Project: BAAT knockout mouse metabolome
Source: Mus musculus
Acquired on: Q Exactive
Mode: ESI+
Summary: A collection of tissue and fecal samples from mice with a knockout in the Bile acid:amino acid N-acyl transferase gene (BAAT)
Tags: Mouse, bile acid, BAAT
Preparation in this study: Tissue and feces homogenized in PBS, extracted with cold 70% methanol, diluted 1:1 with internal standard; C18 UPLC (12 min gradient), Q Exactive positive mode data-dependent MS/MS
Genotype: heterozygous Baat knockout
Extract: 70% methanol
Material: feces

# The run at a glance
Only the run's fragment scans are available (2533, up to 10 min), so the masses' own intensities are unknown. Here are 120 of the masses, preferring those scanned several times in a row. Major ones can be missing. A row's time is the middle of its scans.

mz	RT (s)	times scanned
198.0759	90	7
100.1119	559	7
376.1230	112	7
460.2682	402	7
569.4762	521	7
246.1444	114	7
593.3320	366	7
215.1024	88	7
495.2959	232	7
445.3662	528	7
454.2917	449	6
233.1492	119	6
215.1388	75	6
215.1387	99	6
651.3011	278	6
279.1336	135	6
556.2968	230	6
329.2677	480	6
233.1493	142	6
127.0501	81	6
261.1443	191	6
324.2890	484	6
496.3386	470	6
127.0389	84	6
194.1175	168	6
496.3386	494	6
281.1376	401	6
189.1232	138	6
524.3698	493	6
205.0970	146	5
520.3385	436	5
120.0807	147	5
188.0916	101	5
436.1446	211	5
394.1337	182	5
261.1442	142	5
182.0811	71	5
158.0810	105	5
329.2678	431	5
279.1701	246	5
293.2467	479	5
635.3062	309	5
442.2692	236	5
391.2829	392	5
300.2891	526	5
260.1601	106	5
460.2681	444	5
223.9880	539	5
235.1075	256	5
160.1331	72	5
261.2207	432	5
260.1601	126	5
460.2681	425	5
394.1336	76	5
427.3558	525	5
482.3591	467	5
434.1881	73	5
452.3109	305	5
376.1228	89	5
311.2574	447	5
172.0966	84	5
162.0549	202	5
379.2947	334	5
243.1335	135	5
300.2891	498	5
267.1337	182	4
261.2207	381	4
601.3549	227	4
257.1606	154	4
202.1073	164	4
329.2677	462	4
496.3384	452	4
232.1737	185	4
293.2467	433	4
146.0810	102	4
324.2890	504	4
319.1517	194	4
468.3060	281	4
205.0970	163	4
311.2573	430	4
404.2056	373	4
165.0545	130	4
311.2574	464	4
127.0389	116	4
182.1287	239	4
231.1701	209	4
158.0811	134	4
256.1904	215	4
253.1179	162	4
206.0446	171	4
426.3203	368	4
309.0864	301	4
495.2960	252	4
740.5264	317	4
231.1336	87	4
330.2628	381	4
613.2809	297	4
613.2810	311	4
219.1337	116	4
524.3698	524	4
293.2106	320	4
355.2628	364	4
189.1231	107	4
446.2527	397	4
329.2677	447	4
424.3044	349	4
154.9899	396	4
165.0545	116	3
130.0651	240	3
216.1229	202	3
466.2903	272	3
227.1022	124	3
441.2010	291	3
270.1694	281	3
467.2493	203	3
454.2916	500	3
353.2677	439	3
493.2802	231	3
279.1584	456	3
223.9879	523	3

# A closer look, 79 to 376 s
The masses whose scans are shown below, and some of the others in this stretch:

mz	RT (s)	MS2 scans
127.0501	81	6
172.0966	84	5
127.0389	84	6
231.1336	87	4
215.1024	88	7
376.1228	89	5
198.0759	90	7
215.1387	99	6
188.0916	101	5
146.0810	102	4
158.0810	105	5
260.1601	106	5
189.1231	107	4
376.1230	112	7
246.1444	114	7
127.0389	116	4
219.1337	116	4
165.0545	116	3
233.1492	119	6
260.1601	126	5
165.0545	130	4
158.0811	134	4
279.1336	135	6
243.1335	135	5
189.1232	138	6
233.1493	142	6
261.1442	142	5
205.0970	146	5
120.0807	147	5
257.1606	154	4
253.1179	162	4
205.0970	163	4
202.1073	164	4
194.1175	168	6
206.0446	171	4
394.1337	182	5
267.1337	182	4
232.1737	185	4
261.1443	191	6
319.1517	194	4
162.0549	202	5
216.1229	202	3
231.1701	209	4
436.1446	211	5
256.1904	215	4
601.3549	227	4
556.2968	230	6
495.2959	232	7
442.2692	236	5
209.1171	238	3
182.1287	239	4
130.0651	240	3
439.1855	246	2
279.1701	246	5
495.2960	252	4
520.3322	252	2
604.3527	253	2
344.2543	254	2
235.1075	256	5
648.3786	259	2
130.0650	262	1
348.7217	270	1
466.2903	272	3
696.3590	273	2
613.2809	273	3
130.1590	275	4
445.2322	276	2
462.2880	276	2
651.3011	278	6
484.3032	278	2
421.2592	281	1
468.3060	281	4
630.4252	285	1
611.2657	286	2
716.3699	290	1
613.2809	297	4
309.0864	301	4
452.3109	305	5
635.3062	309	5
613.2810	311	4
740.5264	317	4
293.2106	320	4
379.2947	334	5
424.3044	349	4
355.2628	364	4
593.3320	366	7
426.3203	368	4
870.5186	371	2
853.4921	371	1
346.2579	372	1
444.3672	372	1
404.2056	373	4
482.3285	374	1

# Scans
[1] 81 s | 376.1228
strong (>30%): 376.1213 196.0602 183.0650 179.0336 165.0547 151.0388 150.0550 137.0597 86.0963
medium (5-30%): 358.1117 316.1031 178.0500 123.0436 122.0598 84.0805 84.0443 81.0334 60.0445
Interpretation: The ion is C15H22NO10+. A better scan would help confirm this. Estimated probability 0.98.
Peak assignments:
- 60.0445 C2H6NO+
- 81.0334 C5H5O+
- 84.0443 C4H6NO+
- 84.0805 C5H10N+
- 86.0963 C5H12N+
- 122.0598 C7H8NO+
- 123.0436 C7H7O2+
- 137.0597 C8H9O2+
- 150.0550 C8H8NO2+
- 151.0388 C8H7O3+
- 165.0547 C9H9O3+
- 178.0500 C9H8NO3+ (loss of C6H14O7)
- 179.0336 C9H7O4+ (loss of C6H15NO6)
- 183.0650 C9H11O4+ (loss of C6H11NO6)
- 196.0602 C9H10NO4+ (loss of C6H12O6)
- 316.1031 C13H18NO8+ (loss of C2H4O2)
- 358.1117 C15H20NO9+ (loss of H2O)
- 376.1213 C15H22NO10+ (precursor)

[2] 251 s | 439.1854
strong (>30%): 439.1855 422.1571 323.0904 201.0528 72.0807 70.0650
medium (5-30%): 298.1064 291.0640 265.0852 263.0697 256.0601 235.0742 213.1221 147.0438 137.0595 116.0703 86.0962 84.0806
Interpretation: C24H27N2O6+; most likely C24H26N2O6 as [M+H]+. No structure assigned. A better scan would help confirm this. Estimated probability 0.81.
Peak assignments:
- 70.0650 C4H8N+
- 72.0807 C4H10N+
- 84.0806 C5H10N+
- 86.0962 C5H12N+
- 116.0703 C5H10NO2+
- 137.0595 C8H9O2+
- 147.0438 C9H7O2+
- 213.1221 C10H17N2O3+
- 235.0742 C16H11O2+
- 256.0601 C14H10NO4+ (loss of C10H17NO2)
- 263.0697 C17H11O3+ (loss of C7H16N2O3)
- 265.0852 C17H13O3+ (loss of C7H14N2O3)
- 291.0640 C18H11O4+ (loss of C6H16N2O2)
- 298.1064 C17H16NO4+ (loss of C7H11NO2)
- 323.0904 C19H15O5+ (loss of C5H12N2O)
- 439.1855 C24H27N2O6+ (precursor)

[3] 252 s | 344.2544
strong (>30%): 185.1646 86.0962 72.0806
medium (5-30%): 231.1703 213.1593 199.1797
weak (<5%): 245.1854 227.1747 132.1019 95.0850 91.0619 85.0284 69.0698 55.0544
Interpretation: C17H34N3O4+; most likely C17H33N3O4 as [M+H]+. No structure assigned. Estimated probability 0.99.
Chance of each structure for C17H33N3O4 [M+H]+:
- Val-Ile-Ile, CCC(C)C(NC(=O)C(NC(=O)C(N)C(C)C)C(C)CC)C(=O)O, p=6%
- Val-Ile-Leu, CCC(C)C(NC(=O)C(N)C(C)C)C(=O)NC(CC(C)C)C(=O)O, p=4%
- Val-Leu-Ile, CCC(C)C(NC(=O)C(CC(C)C)NC(=O)C(N)C(C)C)C(=O)O, p=3%
- something else, p=87%
Peak assignments:
- 72.0806 C4H10N+
- 86.0962 C5H12N+
- 185.1646 C10H21N2O+ (loss of C7H13NO3)
- 199.1797 C11H23N2O+ (loss of C6H11NO3)
- 213.1593 C11H21N2O2+ (loss of C6H13NO2)
- 227.1747 C12H23N2O2+ (loss of C5H11NO2)
- 231.1703 C11H23N2O3+ (loss of C6H11NO)

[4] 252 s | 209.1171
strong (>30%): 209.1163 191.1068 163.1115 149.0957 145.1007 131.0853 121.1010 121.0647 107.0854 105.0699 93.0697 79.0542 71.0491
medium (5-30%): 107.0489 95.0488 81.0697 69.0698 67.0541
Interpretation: [M+H-H2O]+ of C12H18O4; a weak lead is 12-hydroxyjasmonic acid, O=C(O)CC1CCC(=O)C1CC=CCCO or something close to it. Estimated probability 0.64.
Chance of each structure for C12H18O4 [M+H-H2O]+:
- 12-hydroxyjasmonic acid, O=C(O)CC1CCC(=O)C1CC=CCCO, p=23%
- 4'-hydroxyjasmonic acid, CC(O)C=CCC1C(=O)CCC1CC(=O)O, p=6%
- something else, p=71%
Peak assignments:
- 67.0541 C5H7+ (loss of C7H10O3)
- 69.0698 C5H9+ (loss of C7H8O3)
- 71.0491 C4H7O+ (loss of C8H10O2)
- 79.0542 C6H7+ (loss of C6H10O3)
- 81.0697 C6H9+ (loss of C6H8O3)
- 93.0697 C7H9+ (loss of C5H8O3)
- 95.0488 C6H7O+ (loss of C6H10O2)
- 105.0699 C8H9+ (loss of C4H8O3)
- 107.0489 C7H7O+ (loss of C5H10O2)
- 107.0854 C8H11+ (loss of C4H6O3)
- 121.0647 C8H9O+ (loss of C4H8O2)
- 121.1010 C9H13+ (loss of C3H4O3)
- 131.0853 C10H11+ (loss of C2H6O3)
- 145.1007 C11H13+ (loss of CH2O2 + H2O)
- 149.0957 C10H13O+ (loss of C2H4O2)
- 163.1115 C11H15O+ (loss of CH2O2)
- 191.1068 C12H15O2+ (loss of H2O)
- 209.1163 C12H17O3+ (precursor)

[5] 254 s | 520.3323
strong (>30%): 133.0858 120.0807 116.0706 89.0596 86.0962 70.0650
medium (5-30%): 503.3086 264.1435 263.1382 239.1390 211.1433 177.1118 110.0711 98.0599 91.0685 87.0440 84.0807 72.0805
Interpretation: Best ion formula, uncertain: C22H50NO12+. Estimated probability 0.77.
Peak assignments:
- 87.0440 C4H7O2+
- 89.0596 C4H9O2+
- 133.0858 C6H13O3+
- 177.1118 C8H17O4+
- 264.1435 C11H22NO6+

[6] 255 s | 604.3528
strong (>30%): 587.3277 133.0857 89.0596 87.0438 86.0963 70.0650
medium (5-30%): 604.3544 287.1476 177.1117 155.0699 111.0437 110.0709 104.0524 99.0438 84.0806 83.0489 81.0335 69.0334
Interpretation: Best ion formula, uncertain: C26H54NO14+. Estimated probability 0.81.
Peak assignments:
- 69.0334 C4H5O+
- 81.0335 C5H5O+
- 83.0489 C5H7O+
- 87.0438 C4H7O2+
- 89.0596 C4H9O2+
- 99.0438 C5H7O2+
- 111.0437 C6H7O2+
- 133.0857 C6H13O3+
- 155.0699 C8H11O3+
- 177.1117 C8H17O4+
- 287.1476 C14H23O6+
- 587.3277 C26H51O14+ (loss of NH3)
- 604.3544 C26H54NO14+ (precursor)

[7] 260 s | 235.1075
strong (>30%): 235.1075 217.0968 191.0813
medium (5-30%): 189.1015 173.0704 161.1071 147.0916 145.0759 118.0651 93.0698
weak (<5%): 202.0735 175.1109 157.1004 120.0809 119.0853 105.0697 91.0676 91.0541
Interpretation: Tentatively 4-(2-hydroxyethyl)-6,7-dimethyl-1H-quinoxaline-2,3-dione, Cc1cc2[nH]c(=O)c(=O)n(CCO)c2cc1C (C12H14N2O3, [M+H]+). Estimated probability 0.58.
Chance of each structure for C12H14N2O3 [M+H]+:
- 4-(2-hydroxyethyl)-6,7-dimethyl-1H-quinoxaline-2,3-dione, Cc1cc2[nH]c(=O)c(=O)n(CCO)c2cc1C, p=58%
- something else, p=42%
Peak assignments:
- 91.0541 C7H7+ (loss of C5H8N2O3)
- 93.0698 C7H9+ (loss of C5H6N2O3)
- 105.0697 C8H9+ (loss of C4H6N2O3)
- 118.0651 C8H8N+ (loss of C4H7NO3)
- 119.0853 C9H11+ (loss of C3H4N2O3)
- 120.0809 C8H10N+ (loss of C4H5NO3)
- 145.0759 C9H9N2+ (loss of C3H6O3)
- 147.0916 C9H11N2+ (loss of C3H4O3)
- 161.1071 C10H13N2+ (loss of C2H2O3)
- 173.0704 C10H9N2O+ (loss of C2H6O2)
- 189.1015 C11H13N2O+ (loss of CH2O2)
- 191.0813 C10H11N2O2+ (loss of C2H4O)
- 217.0968 C12H13N2O2+ (loss of H2O)
- 235.1075 C12H15N2O3+ (precursor)

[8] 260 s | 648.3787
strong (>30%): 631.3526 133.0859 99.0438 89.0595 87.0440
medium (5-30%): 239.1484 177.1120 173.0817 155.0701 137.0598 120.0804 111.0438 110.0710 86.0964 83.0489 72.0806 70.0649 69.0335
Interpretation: Best ion formula, uncertain: C28H58NO15+. Estimated probability 0.88.
Peak assignments:
- 69.0335 C4H5O+
- 83.0489 C5H7O+
- 87.0440 C4H7O2+
- 89.0595 C4H9O2+
- 99.0438 C5H7O2+
- 111.0438 C6H7O2+
- 133.0859 C6H13O3+
- 137.0598 C8H9O2+
- 155.0701 C8H11O3+
- 177.1120 C8H17O4+
- 239.1484 C10H23O6+
- 631.3526 C28H55O15+ (loss of NH3)

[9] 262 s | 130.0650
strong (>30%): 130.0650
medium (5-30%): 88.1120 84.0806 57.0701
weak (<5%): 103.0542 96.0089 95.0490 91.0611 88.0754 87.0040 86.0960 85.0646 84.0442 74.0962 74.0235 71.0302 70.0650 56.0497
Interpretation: The ion is C9H8N+. A better scan would help confirm this.

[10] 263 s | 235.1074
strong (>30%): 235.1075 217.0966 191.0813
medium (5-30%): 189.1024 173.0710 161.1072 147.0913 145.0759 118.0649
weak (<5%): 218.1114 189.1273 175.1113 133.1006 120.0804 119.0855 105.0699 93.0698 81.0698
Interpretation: Tentatively 4-(2-hydroxyethyl)-6,7-dimethyl-1H-quinoxaline-2,3-dione, Cc1cc2[nH]c(=O)c(=O)n(CCO)c2cc1C (C12H14N2O3, [M+H]+). Estimated probability 0.58.
Chance of each structure for C12H14N2O3 [M+H]+:
- 4-(2-hydroxyethyl)-6,7-dimethyl-1H-quinoxaline-2,3-dione, Cc1cc2[nH]c(=O)c(=O)n(CCO)c2cc1C, p=58%
- something else, p=42%
Peak assignments:
- 81.0698 C6H9+ (loss of C6H6N2O3)
- 93.0698 C7H9+ (loss of C5H6N2O3)
- 105.0699 C8H9+ (loss of C4H6N2O3)
- 118.0649 C8H8N+ (loss of C4H7NO3)
- 119.0855 C9H11+ (loss of C3H4N2O3)
- 120.0804 C8H10N+ (loss of C4H5NO3)
- 133.1006 C10H13+ (loss of C2H2N2O3)
- 145.0759 C9H9N2+ (loss of C3H6O3)
- 147.0913 C9H11N2+ (loss of C3H4O3)
- 161.1072 C10H13N2+ (loss of C2H2O3)
- 173.0710 C10H9N2O+ (loss of C2H6O2)
- 189.1024 C11H13N2O+ (loss of CH2O2)
- 191.0813 C10H11N2O2+ (loss of C2H4O)
- 217.0966 C12H13N2O2+ (loss of H2O)
- 235.1075 C12H15N2O3+ (precursor)

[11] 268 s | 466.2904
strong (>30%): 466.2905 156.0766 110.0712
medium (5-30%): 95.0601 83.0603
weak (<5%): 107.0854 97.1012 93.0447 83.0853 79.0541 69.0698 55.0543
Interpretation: Best ion formula, uncertain: C24H40N3O6+. Estimated probability 0.64.
Peak assignments:
- 83.0603 C4H7N2+
- 93.0447 C5H5N2+
- 95.0601 C5H7N2+
- 110.0712 C5H8N3+
- 156.0766 C6H10N3O2+
- 466.2905 C24H40N3O6+ (precursor)

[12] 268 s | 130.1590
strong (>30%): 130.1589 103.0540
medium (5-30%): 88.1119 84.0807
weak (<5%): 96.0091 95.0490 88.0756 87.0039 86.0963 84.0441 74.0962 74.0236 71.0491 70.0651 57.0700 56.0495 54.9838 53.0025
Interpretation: Best ion formula, uncertain: C8H20N+.

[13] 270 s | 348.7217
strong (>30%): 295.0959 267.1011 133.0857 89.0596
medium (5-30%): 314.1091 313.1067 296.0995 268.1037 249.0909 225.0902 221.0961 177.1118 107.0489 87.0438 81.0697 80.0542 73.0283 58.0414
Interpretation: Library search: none. No formula scored well. Low-mass fragments fit 133.0857 C6H13O3+, 107.0489 C7H7O+, 89.0596 C4H9O2+, 87.0438 C4H7O2+, 81.0697 C6H9+, 73.0283 C3H5O2+.

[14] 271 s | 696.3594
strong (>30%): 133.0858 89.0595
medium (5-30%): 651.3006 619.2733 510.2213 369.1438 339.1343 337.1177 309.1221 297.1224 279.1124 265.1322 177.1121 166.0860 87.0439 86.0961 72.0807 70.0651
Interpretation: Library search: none. No formula scored well. Losses from the precursor: C2H7N to 651.3006. Low-mass fragments fit 133.0858 C6H13O3+, 89.0595 C4H9O2+, 87.0439 C4H7O2+, 86.0961 C5H12N+, 72.0807 C4H10N+, 70.0651 C4H8N+.

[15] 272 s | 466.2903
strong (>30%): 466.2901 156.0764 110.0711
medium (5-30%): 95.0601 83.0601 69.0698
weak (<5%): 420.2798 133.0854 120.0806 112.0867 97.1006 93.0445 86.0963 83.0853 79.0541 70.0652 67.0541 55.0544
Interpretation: Best ion formula, uncertain: C24H40N3O6+. Estimated probability 0.64.
Peak assignments:
- 67.0541 C5H7+
- 69.0698 C5H9+
- 79.0541 C6H7+
- 83.0601 C4H7N2+
- 86.0963 C5H12N+
- 95.0601 C5H7N2+
- 110.0711 C5H8N3+
- 156.0764 C6H10N3O2+
- 466.2901 C24H40N3O6+ (precursor)

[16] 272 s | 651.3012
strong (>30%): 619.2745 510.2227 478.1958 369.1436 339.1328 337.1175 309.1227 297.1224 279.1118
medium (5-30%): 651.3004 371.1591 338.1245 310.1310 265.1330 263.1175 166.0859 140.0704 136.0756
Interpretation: C34H43N4O9+; most likely C34H42N4O9 as [M+H]+. No structure assigned. Estimated probability 0.81.
Chance of each structure for C34H42N4O9 [M+H]+:
- COC(=O)C1C(=O)c2c([nH]c(CC3NC(=O)C(C)=C3CCO)c2C)C1c1[nH]c(CC2NC(=O)C(CCO)=C2C)c(C)c1CCC(=O)O (in silico), p=6%
- COC(=O)C1C(=O)c2c([nH]c(Cc3[nH]c(C=O)c(C)c3CCO)c2C)C1c1[nH]c(CC2NC(=O)C(CO)C2C)c(C)c1CCC(=O)O (in silico), p=4%
- something else, p=90%
Peak assignments:
- 136.0756 C8H10NO+
- 140.0704 C7H10NO2+
- 166.0859 C9H12NO2+
- 263.1175 C17H15N2O+
- 265.1330 C17H17N2O+
- 279.1118 C17H15N2O2+
- 297.1224 C17H17N2O3+
- 309.1227 C18H17N2O3+
- 310.1310 C18H18N2O3+•
- 337.1175 C19H17N2O4+
- 338.1245 C19H18N2O4+•
- 339.1328 C19H19N2O4+
- 369.1436 C20H21N2O5+
- 371.1591 C20H23N2O5+
- 478.1958 C26H28N3O6+ (loss of C8H15NO3)
- 510.2227 C27H32N3O7+ (loss of C7H11NO2)
- 619.2745 C33H39N4O8+ (loss of CH4O)
- 651.3004 C34H43N4O9+ (precursor)

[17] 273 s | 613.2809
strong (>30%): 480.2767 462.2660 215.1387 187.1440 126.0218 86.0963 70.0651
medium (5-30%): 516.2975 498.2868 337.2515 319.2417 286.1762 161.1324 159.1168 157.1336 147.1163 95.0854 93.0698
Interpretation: [M+NH4]+ of C26H45NO10S2; a weak lead is CC(CCC(=O)NCCS(=O)(=O)O)C1CCC2C3C(OS(=O)(=O)O)C(O)C4CC(O)CCC4(C)C3CCC12C or something close to it. Estimated probability 0.51. Class: Steroids and steroid derivatives.
Chance of each structure for C26H45NO10S2 [M+NH4]+:
- CC(CCC(=O)NCCS(=O)(=O)O)C1CCC2C3C(OS(=O)(=O)O)C(O)C4CC(O)CCC4(C)C3CCC12C, p=26%
- 3-Sulfocholyltaurine, CC(CCC(=O)NCCS(=O)(=O)O)C1CCC2C3C(O)CC4CC(OS(=O)(=O)O)CCC4(C)C3CC(O)C12C, p=4%
- something else, p=70%
Peak assignments:
- 70.0651 C4H8N+
- 86.0963 C5H12N+
- 93.0698 C7H9+
- 95.0854 C7H11+
- 126.0218 C2H8NO3S+
- 147.1163 C11H15+
- 157.1336 C8H17N2O+
- 159.1168 C12H15+
- 161.1324 C12H17+
- 187.1440 C9H19N2O2+
- 215.1387 C10H19N2O3+
- 516.2975 C26H46NO7S+ (loss of H3NO3S)

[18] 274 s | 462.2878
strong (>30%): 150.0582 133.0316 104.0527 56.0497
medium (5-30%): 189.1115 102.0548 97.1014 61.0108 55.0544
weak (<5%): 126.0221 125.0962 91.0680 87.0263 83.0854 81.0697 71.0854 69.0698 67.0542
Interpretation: Best ion formula, uncertain: C23H44NO6S+. Estimated probability 0.72.
Peak assignments:
- 55.0544 C4H7+
- 56.0497 C3H6N+
- 61.0108 C2H5S+
- 71.0854 C5H11+
- 81.0697 C6H9+
- 83.0854 C6H11+
- 87.0263 C4H7S+
- 97.1014 C7H13+
- 102.0548 C4H8NO2+
- 104.0527 C4H10NS+
- 133.0316 C5H9O2S+
- 150.0582 C5H12NO2S+
- 189.1115 C9H17O4+

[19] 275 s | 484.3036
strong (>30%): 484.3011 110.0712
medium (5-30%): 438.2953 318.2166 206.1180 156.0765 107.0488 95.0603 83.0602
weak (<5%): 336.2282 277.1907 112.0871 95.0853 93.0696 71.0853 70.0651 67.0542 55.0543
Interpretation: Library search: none. No formula scored well. Low-mass fragments fit 156.0765 C6H10N3O2+, 112.0871 C5H10N3+, 110.0712 C5H8N3+, 107.0488 C7H7O+, 95.0853 C7H11+, 95.0603 C5H7N2+, 93.0696 C7H9+, 83.0602 C4H7N2+, 70.0651 C4H8N+, 67.0542 C5H7+, 55.0543 C4H7+.

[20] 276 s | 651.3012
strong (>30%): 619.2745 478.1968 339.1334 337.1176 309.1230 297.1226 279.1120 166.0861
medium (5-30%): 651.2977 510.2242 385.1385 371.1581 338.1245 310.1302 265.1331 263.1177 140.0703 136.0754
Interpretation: C34H43N4O9+; most likely C34H42N4O9 as [M+H]+. No structure assigned. Estimated probability 0.81.
Chance of each structure for C34H42N4O9 [M+H]+:
- COC(=O)C1C(=O)c2c([nH]c(CC3NC(=O)C(C)=C3CCO)c2C)C1c1[nH]c(CC2NC(=O)C(CCO)=C2C)c(C)c1CCC(=O)O (in silico), p=6%
- COC(=O)C1C(=O)c2c([nH]c(Cc3[nH]c(C=O)c(C)c3CCO)c2C)C1c1[nH]c(CC2NC(=O)C(CO)C2C)c(C)c1CCC(=O)O (in silico), p=4%
- something else, p=90%
Peak assignments:
- 136.0754 C8H10NO+
- 140.0703 C7H10NO2+
- 166.0861 C9H12NO2+
- 263.1177 C17H15N2O+
- 265.1331 C17H17N2O+
- 279.1120 C17H15N2O2+
- 297.1226 C17H17N2O3+
- 309.1230 C18H17N2O3+
- 310.1302 C18H18N2O3+•
- 337.1176 C19H17N2O4+
- 338.1245 C19H18N2O4+•
- 339.1334 C19H19N2O4+
- 371.1581 C20H23N2O5+
- 385.1385 C20H21N2O6+
- 478.1968 C26H28N3O6+ (loss of C8H15NO3)
- 619.2745 C33H39N4O8+ (loss of CH4O)
- 651.2977 C34H43N4O9+ (precursor)

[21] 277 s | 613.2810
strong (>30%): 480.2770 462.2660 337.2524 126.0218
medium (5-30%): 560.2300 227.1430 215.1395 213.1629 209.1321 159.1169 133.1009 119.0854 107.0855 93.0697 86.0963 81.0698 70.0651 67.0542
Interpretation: [M+NH4]+ of C26H45NO10S2; a weak lead is 3-Sulfocholyltaurine, CC(CCC(=O)NCCS(=O)(=O)O)C1CCC2C3C(O)CC4CC(OS(=O)(=O)O)CCC4(C)C3CC(O)C12C or something close to it. Estimated probability 0.52.
Chance of each structure for C26H45NO10S2 [M+NH4]+:
- 3-Sulfocholyltaurine, CC(CCC(=O)NCCS(=O)(=O)O)C1CCC2C3C(O)CC4CC(OS(=O)(=O)O)CCC4(C)C3CC(O)C12C, p=26%
- CC(CCC(=O)NCCS(=O)(=O)O)C1CCC2C3C(OS(=O)(=O)O)CC4CC(O)CCC4(C)C3CC(O)C12C, p=16%
- something else, p=58%
Peak assignments:
- 67.0542 C5H7+
- 70.0651 C4H8N+
- 81.0698 C6H9+
- 86.0963 C5H12N+
- 93.0697 C7H9+
- 107.0855 C8H11+
- 119.0854 C9H11+
- 126.0218 C2H8NO3S+
- 133.1009 C10H13+
- 159.1169 C12H15+
- 213.1629 C16H21+
- 215.1395 C10H19N2O3+
- 227.1430 C16H19O+

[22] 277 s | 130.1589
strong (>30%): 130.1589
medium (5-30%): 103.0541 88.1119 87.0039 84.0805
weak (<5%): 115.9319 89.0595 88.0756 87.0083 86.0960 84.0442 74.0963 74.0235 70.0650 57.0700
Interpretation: The ion is C8H20N+. A better scan would help confirm this. Estimated probability 0.96.
Peak assignments:
- 57.0700 C4H9+ (loss of C4H11N)
- 74.0963 C4H12N+ (loss of C4H8)
- 86.0960 C5H12N+ (loss of C3H8)
- 88.1119 C5H14N+ (loss of C3H6)
- 130.1589 C8H20N+ (precursor)

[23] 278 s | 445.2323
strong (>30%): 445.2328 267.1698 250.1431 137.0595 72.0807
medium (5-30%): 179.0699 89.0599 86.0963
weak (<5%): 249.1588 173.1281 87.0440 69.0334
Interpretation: Tentatively JBIR-94, COc1cc(CCC(=O)NCCCCNC(=O)CCc2ccc(O)c(OC)c2)ccc1O (C24H32N2O6, [M+H]+). Estimated probability 0.68.
Chance of each structure for C24H32N2O6 [M+H]+:
- JBIR-94, COc1cc(CCC(=O)NCCCCNC(=O)CCc2ccc(O)c(OC)c2)ccc1O, p=68%
- something else, p=32%
Peak assignments:
- 72.0807 C4H10N+
- 86.0963 C5H12N+
- 137.0595 C8H9O2+
- 179.0699 C10H11O3+
- 249.1588 C14H21N2O2+ (loss of C10H12O4)
- 250.1431 C14H20NO3+ (loss of C10H13NO3)
- 267.1698 C14H23N2O3+ (loss of C10H10O3)
- 445.2328 C24H33N2O6+ (precursor)

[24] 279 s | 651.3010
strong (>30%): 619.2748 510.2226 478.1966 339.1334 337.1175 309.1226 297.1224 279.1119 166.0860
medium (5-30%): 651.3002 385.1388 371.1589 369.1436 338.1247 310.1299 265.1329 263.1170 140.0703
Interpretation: C34H43N4O9+; most likely C34H42N4O9 as [M+H]+. No structure assigned. Estimated probability 0.81.
Chance of each structure for C34H42N4O9 [M+H]+:
- COC(=O)C1C(=O)c2c([nH]c(CC3NC(=O)C(C)=C3CCO)c2C)C1c1[nH]c(CC2NC(=O)C(CCO)=C2C)c(C)c1CCC(=O)O (in silico), p=6%
- COC(=O)C1C(=O)c2c([nH]c(Cc3[nH]c(C=O)c(C)c3CCO)c2C)C1c1[nH]c(CC2NC(=O)C(CO)C2C)c(C)c1CCC(=O)O (in silico), p=4%
- something else, p=90%
Peak assignments:
- 140.0703 C7H10NO2+
- 166.0860 C9H12NO2+
- 263.1170 C17H15N2O+
- 265.1329 C17H17N2O+
- 279.1119 C17H15N2O2+
- 297.1224 C17H17N2O3+
- 309.1226 C18H17N2O3+
- 310.1299 C18H18N2O3+•
- 337.1175 C19H17N2O4+
- 338.1247 C19H18N2O4+•
- 339.1334 C19H19N2O4+
- 369.1436 C20H21N2O5+
- 371.1589 C20H23N2O5+
- 385.1388 C20H21N2O6+
- 478.1966 C26H28N3O6+ (loss of C8H15NO3)
- 510.2226 C27H32N3O7+ (loss of C7H11NO2)
- 619.2748 C33H39N4O8+ (loss of CH4O)
- 651.3002 C34H43N4O9+ (precursor)

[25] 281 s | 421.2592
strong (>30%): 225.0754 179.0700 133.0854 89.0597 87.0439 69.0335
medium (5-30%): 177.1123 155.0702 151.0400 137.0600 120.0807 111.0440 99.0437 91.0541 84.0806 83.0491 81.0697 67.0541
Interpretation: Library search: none. No formula scored well. Low-mass fragments fit 155.0702 C8H11O3+, 137.0600 C8H9O2+, 133.0854 C6H13O3+, 120.0807 C8H10N+, 111.0440 C6H7O2+, 99.0437 C5H7O2+, 91.0541 C7H7+, 89.0597 C4H9O2+, 87.0439 C4H7O2+, 84.0806 C5H10N+, 83.0491 C5H7O+, 81.0697 C6H9+, 69.0335 C4H5O+, 67.0541 C5H7+.

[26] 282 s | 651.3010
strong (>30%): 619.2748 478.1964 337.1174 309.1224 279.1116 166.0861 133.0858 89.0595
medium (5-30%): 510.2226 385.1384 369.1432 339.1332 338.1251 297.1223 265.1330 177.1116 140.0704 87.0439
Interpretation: Best ion formula, uncertain: C34H43N4O9+. Estimated probability 0.58.
Peak assignments:
- 87.0439 C4H7O2+
- 140.0704 C7H10NO2+
- 166.0861 C9H12NO2+
- 265.1330 C17H17N2O+
- 279.1116 C17H15N2O2+
- 297.1223 C17H17N2O3+
- 309.1224 C18H17N2O3+
- 337.1174 C19H17N2O4+
- 338.1251 C19H18N2O4+•
- 339.1332 C19H19N2O4+
- 369.1432 C20H21N2O5+
- 385.1384 C20H21N2O6+
- 478.1964 C26H28N3O6+ (loss of C8H15NO3)
- 510.2226 C27H32N3O7+ (loss of C7H11NO2)
- 619.2748 C33H39N4O8+ (loss of CH4O)

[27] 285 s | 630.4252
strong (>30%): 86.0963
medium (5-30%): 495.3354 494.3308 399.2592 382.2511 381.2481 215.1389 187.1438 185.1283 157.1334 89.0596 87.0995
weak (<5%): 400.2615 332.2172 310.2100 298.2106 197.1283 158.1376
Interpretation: C30H57N6O8+; most likely C30H56N6O8 as [M+H]+. No structure assigned. The selected precursor is its M+1 isotope peak. Estimated probability 0.82.

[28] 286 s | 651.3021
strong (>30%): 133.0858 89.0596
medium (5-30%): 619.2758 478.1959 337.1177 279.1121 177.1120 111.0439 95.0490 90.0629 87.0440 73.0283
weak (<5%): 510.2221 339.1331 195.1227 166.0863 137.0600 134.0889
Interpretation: C34H43N4O9+; most likely C34H42N4O9 as [M+H]+. No structure assigned. A better scan would help confirm this. Estimated probability 0.76.
Peak assignments:
- 73.0283 C3H5O2+
- 87.0440 C4H7O2+
- 95.0490 C6H7O+
- 111.0439 C6H7O2+
- 137.0600 C8H9O2+
- 166.0863 C9H12NO2+
- 279.1121 C17H15N2O2+
- 337.1177 C19H17N2O4+
- 339.1331 C19H19N2O4+
- 478.1959 C26H28N3O6+ (loss of C8H15NO3)
- 510.2221 C27H32N3O7+ (loss of C7H11NO2)
- 619.2758 C33H39N4O8+ (loss of CH4O)

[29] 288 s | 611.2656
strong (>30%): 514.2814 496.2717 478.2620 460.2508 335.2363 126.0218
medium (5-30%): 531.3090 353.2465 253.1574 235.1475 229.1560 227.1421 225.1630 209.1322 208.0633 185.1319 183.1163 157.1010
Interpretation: C26H47N2O10S2+; most likely C26H43NO10S2 as [M+NH4]+. No structure assigned. Estimated probability 0.84.
Chance of each structure for C26H43NO10S2 [M+NH4]+:
- CC(CCC(=O)NCCS(=O)(=O)O)C1CCC2C3C(=O)CC4CC(OS(=O)(=O)O)CCC4(C)C3CC(O)C12C (in silico), p=6%
- CC(CCC(=O)NCCS(=O)(=O)O)C1CCC2C3C(OS(=O)(=O)O)CC4CC(=O)CCC4(C)C3CC(O)C12C (in silico), p=4%
- something else, p=90%
Peak assignments:
- 126.0218 C2H8NO3S+
- 157.1010 C12H13+
- 183.1163 C14H15+
- 185.1319 C14H17+
- 208.0633 C7H14NO4S+
- 225.1630 C17H21+
- 227.1421 C16H19O+
- 478.2620 C22H40NO10+ (loss of C4H7NS2)
- 514.2814 C26H44NO7S+ (loss of H3NO3S)
- 531.3090 C26H47N2O7S+ (loss of SO3)

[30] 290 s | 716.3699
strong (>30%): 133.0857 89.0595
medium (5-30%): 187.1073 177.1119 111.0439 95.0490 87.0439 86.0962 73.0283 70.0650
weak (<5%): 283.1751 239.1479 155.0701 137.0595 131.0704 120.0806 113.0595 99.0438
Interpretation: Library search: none. No formula scored well. Low-mass fragments fit 133.0857 C6H13O3+, 111.0439 C6H7O2+, 95.0490 C6H7O+, 89.0595 C4H9O2+, 87.0439 C4H7O2+, 86.0962 C5H12N+, 73.0283 C3H5O2+, 70.0650 C4H8N+.

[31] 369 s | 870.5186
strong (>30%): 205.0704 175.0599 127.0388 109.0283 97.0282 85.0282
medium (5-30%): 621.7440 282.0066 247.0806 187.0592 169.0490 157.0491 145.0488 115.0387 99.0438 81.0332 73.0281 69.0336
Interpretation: C45H76NO15+; most likely C45H72O15 as [M+NH4]+. No structure assigned. Estimated probability 0.92. Class: Prenol lipids.
Peak assignments:
- 69.0336 C4H5O+
- 73.0281 C3H5O2+
- 81.0332 C5H5O+
- 85.0282 C4H5O2+
- 97.0282 C5H5O2+
- 99.0438 C5H7O2+
- 109.0283 C6H5O2+
- 115.0387 C5H7O3+
- 127.0388 C6H7O3+
- 145.0488 C6H9O4+
- 157.0491 C7H9O4+
- 169.0490 C8H9O4+
- 175.0599 C7H11O5+
- 187.0592 C8H11O5+
- 205.0704 C8H13O6+
- 247.0806 C10H15O7+

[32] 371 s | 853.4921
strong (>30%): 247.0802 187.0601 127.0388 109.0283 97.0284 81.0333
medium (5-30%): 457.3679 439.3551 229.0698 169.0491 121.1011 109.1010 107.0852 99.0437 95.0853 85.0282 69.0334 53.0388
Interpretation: Elutes with scan 31, and the two masses fit one molecule, C45H72O15, as [M+NH4]+ there and [M+H]+ here. That would make the ion C45H73O15+.
Peak assignments:
- 53.0388 C4H5+
- 69.0334 C4H5O+
- 81.0333 C5H5O+
- 85.0282 C4H5O2+
- 95.0853 C7H11+
- 97.0284 C5H5O2+
- 99.0437 C5H7O2+
- 107.0852 C8H11+
- 109.0283 C6H5O2+
- 109.1010 C8H13+
- 121.1011 C9H13+
- 127.0388 C6H7O3+
- 169.0491 C8H9O4+
- 187.0601 C8H11O5+
- 229.0698 C10H13O6+
- 247.0802 C10H15O7+
- 439.3551 C30H47O2+
- 457.3679 C30H49O3+

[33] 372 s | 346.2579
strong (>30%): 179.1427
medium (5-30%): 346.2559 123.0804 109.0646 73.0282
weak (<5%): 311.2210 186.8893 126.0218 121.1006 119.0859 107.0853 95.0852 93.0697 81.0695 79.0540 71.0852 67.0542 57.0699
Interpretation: The ion is C18H36NO5+. Another ion of the same compound would help confirm this. Estimated probability 0.93.
Peak assignments:
- 67.0542 C5H7+
- 73.0282 C3H5O2+
- 81.0695 C6H9+
- 109.0646 C7H9O+
- 123.0804 C8H11O+
- 179.1427 C12H19O+
- 346.2559 C18H36NO5+ (precursor)

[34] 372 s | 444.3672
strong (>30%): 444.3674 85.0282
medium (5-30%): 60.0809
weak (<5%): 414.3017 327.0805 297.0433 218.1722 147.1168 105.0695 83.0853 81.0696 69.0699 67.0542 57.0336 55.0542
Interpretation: CAR 18:0;O, C25H49NO5, [M+H]+; acylcarnitine by its class-specific fragments.
Peak assignments:
- 60.0809 C3H10N+
- 81.0696 C6H9+
- 83.0853 C6H11+
- 85.0282 C4H5O2+
- 444.3674 C25H50NO5+ (precursor)

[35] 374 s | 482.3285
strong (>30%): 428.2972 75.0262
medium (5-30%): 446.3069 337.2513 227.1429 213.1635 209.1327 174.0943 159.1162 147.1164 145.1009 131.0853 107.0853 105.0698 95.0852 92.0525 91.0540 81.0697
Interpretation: C27H48NO4S+; most likely C27H47NO4S as [M+H]+. No structure assigned. Estimated probability 0.96.
Chance of each structure for C27H47NO4S [M+H]+:
- CSCCNC(=O)CCC(C)C1CCC2C3C(O)CC4CC(O)CCC4(C)C3CC(O)C12C, p=45%
- CSCCNC(=O)CCC(C)C1CCC2C3C(O)C(O)C4CC(O)CCC4(C)C3CCC12C, p=14%
- CSCCNC(=O)CCC(C)C1C(O)CC2C3C(O)CC4CC(O)CCC4(C)C3CCC21C (in silico), p=3%
- something else, p=38%
Peak assignments:
- 75.0262 C3H7S+
- 81.0697 C6H9+
- 91.0540 C7H7+
- 92.0525 C3H10NS+
- 95.0852 C7H11+
- 105.0698 C8H9+
- 107.0853 C8H11+
- 131.0853 C10H11+
- 145.1009 C11H13+
- 147.1164 C11H15+
- 159.1162 C12H15+
- 174.0943 C8H16NOS+
- 209.1327 C16H17+
- 213.1635 C16H21+
- 227.1429 C16H19O+
- 337.2513 C24H33O+
- 428.2972 C27H42NOS+ (loss of 3 H2O)
- 446.3069 C27H44NO2S+ (loss of 2 H2O)

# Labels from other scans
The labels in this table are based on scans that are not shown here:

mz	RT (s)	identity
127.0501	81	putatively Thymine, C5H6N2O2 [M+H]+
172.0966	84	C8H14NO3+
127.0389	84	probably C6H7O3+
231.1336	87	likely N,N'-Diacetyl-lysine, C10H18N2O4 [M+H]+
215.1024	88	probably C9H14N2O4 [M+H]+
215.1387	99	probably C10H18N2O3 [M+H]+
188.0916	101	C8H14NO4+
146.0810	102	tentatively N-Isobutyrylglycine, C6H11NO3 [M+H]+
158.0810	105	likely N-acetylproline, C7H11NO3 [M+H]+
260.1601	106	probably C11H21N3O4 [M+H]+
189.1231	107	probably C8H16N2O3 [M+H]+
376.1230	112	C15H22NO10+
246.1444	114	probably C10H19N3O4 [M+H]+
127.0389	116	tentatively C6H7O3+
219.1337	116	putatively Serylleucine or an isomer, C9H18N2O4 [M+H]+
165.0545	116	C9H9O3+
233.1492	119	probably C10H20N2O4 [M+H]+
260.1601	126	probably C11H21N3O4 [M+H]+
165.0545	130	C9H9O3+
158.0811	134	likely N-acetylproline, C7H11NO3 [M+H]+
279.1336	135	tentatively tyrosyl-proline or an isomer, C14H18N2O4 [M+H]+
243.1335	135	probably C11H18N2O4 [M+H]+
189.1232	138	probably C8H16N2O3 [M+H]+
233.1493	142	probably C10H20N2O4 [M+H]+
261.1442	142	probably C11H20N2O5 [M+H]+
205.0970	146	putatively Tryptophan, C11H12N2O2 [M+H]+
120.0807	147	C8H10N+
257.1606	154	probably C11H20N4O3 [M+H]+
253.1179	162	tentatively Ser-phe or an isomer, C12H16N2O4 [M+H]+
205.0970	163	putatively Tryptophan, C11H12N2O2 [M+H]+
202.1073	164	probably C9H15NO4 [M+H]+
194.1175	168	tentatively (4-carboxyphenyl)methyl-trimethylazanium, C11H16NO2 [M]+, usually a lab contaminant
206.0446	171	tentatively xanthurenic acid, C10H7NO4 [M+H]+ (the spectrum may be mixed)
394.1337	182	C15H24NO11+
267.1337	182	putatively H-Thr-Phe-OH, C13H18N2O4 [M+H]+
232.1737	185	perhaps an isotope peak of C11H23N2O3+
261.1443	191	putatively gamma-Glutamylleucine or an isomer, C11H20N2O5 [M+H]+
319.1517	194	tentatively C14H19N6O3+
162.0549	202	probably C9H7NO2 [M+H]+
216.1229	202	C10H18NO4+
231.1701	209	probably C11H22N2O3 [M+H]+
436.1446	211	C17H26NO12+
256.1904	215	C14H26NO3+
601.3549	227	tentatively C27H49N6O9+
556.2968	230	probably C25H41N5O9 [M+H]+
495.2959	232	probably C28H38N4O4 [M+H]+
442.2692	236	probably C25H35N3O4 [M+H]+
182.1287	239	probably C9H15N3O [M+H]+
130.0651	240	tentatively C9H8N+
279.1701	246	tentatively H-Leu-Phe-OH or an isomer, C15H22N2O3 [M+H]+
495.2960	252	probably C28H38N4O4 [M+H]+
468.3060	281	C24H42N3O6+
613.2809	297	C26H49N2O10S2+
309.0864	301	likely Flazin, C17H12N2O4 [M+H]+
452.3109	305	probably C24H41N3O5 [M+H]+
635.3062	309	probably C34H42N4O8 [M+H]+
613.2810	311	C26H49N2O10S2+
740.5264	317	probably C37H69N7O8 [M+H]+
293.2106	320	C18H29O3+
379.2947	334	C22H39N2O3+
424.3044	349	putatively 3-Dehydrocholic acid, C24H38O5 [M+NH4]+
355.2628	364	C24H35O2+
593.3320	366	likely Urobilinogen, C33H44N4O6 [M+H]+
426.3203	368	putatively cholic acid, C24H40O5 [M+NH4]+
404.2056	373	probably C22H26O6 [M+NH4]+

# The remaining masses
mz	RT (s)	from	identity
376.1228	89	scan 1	probably C15H22NO10+
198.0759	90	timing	probably [M+H-NH3]+ of the molecule that gives 215.1024 (C9H14N2O4)
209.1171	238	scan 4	tentatively 12-hydroxyjasmonic acid or an isomer, C12H18O4 [M+H-H2O]+
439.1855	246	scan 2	probably C24H26N2O6 [M+H]+
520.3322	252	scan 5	tentatively C22H50NO12+, in a PEG-type series, so probably a contaminant
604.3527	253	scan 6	tentatively C26H54NO14+, in a PEG-type series, so probably a contaminant
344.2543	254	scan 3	probably C17H33N3O4 [M+H]+
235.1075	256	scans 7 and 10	tentatively 4-(2-hydroxyethyl)-6,7-dimethyl-1H-quinoxaline-2,3-dione, C12H14N2O3 [M+H]+
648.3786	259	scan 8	tentatively C28H58NO15+, in a PEG-type series, so probably a contaminant
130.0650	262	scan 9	probably C9H8N+
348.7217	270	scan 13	unassigned
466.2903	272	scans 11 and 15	tentatively C24H40N3O6+
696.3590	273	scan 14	unassigned
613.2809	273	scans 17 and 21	tentatively CC(CCC(=O)NCCS(=O)(=O)O)C1CCC2C3C(OS(=O)(=O)O)C(O)C4CC(O)CCC4(C)C3CCC12C or an isomer, C26H45NO10S2 [M+NH4]+
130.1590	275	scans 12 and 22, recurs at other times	tentatively C8H20N+ (perhaps background, or a peak's tail)
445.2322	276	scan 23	tentatively JBIR-94, C24H32N2O6 [M+H]+
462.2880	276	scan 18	tentatively C23H44NO6S+
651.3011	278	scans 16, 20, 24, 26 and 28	probably C34H42N4O9 [M+H]+
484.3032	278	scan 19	unassigned
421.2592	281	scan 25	unassigned
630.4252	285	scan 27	perhaps an isotope peak of C30H57N6O8+
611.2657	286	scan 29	probably C26H43NO10S2 [M+NH4]+
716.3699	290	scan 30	unassigned
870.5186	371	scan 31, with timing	probably [M+NH4]+ of the molecule that gives 853.4921 (C45H72O15)
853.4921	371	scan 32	probably C45H72O15 [M+H]+
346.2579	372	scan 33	probably C18H36NO5+
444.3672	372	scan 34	CAR 18:0;O, C25H49NO5 [M+H]+
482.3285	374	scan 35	probably C27H47NO4S [M+H]+

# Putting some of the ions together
- At 88 s, 2 masses probably come from one molecule, C9H14N2O4: 215.1024 [M+H]+ and 198.0759 [M+H-NH3]+.
- At 371 s, 2 masses probably come from one molecule, C45H72O15: 853.4921 [M+H]+ and 870.5186 [M+NH4]+.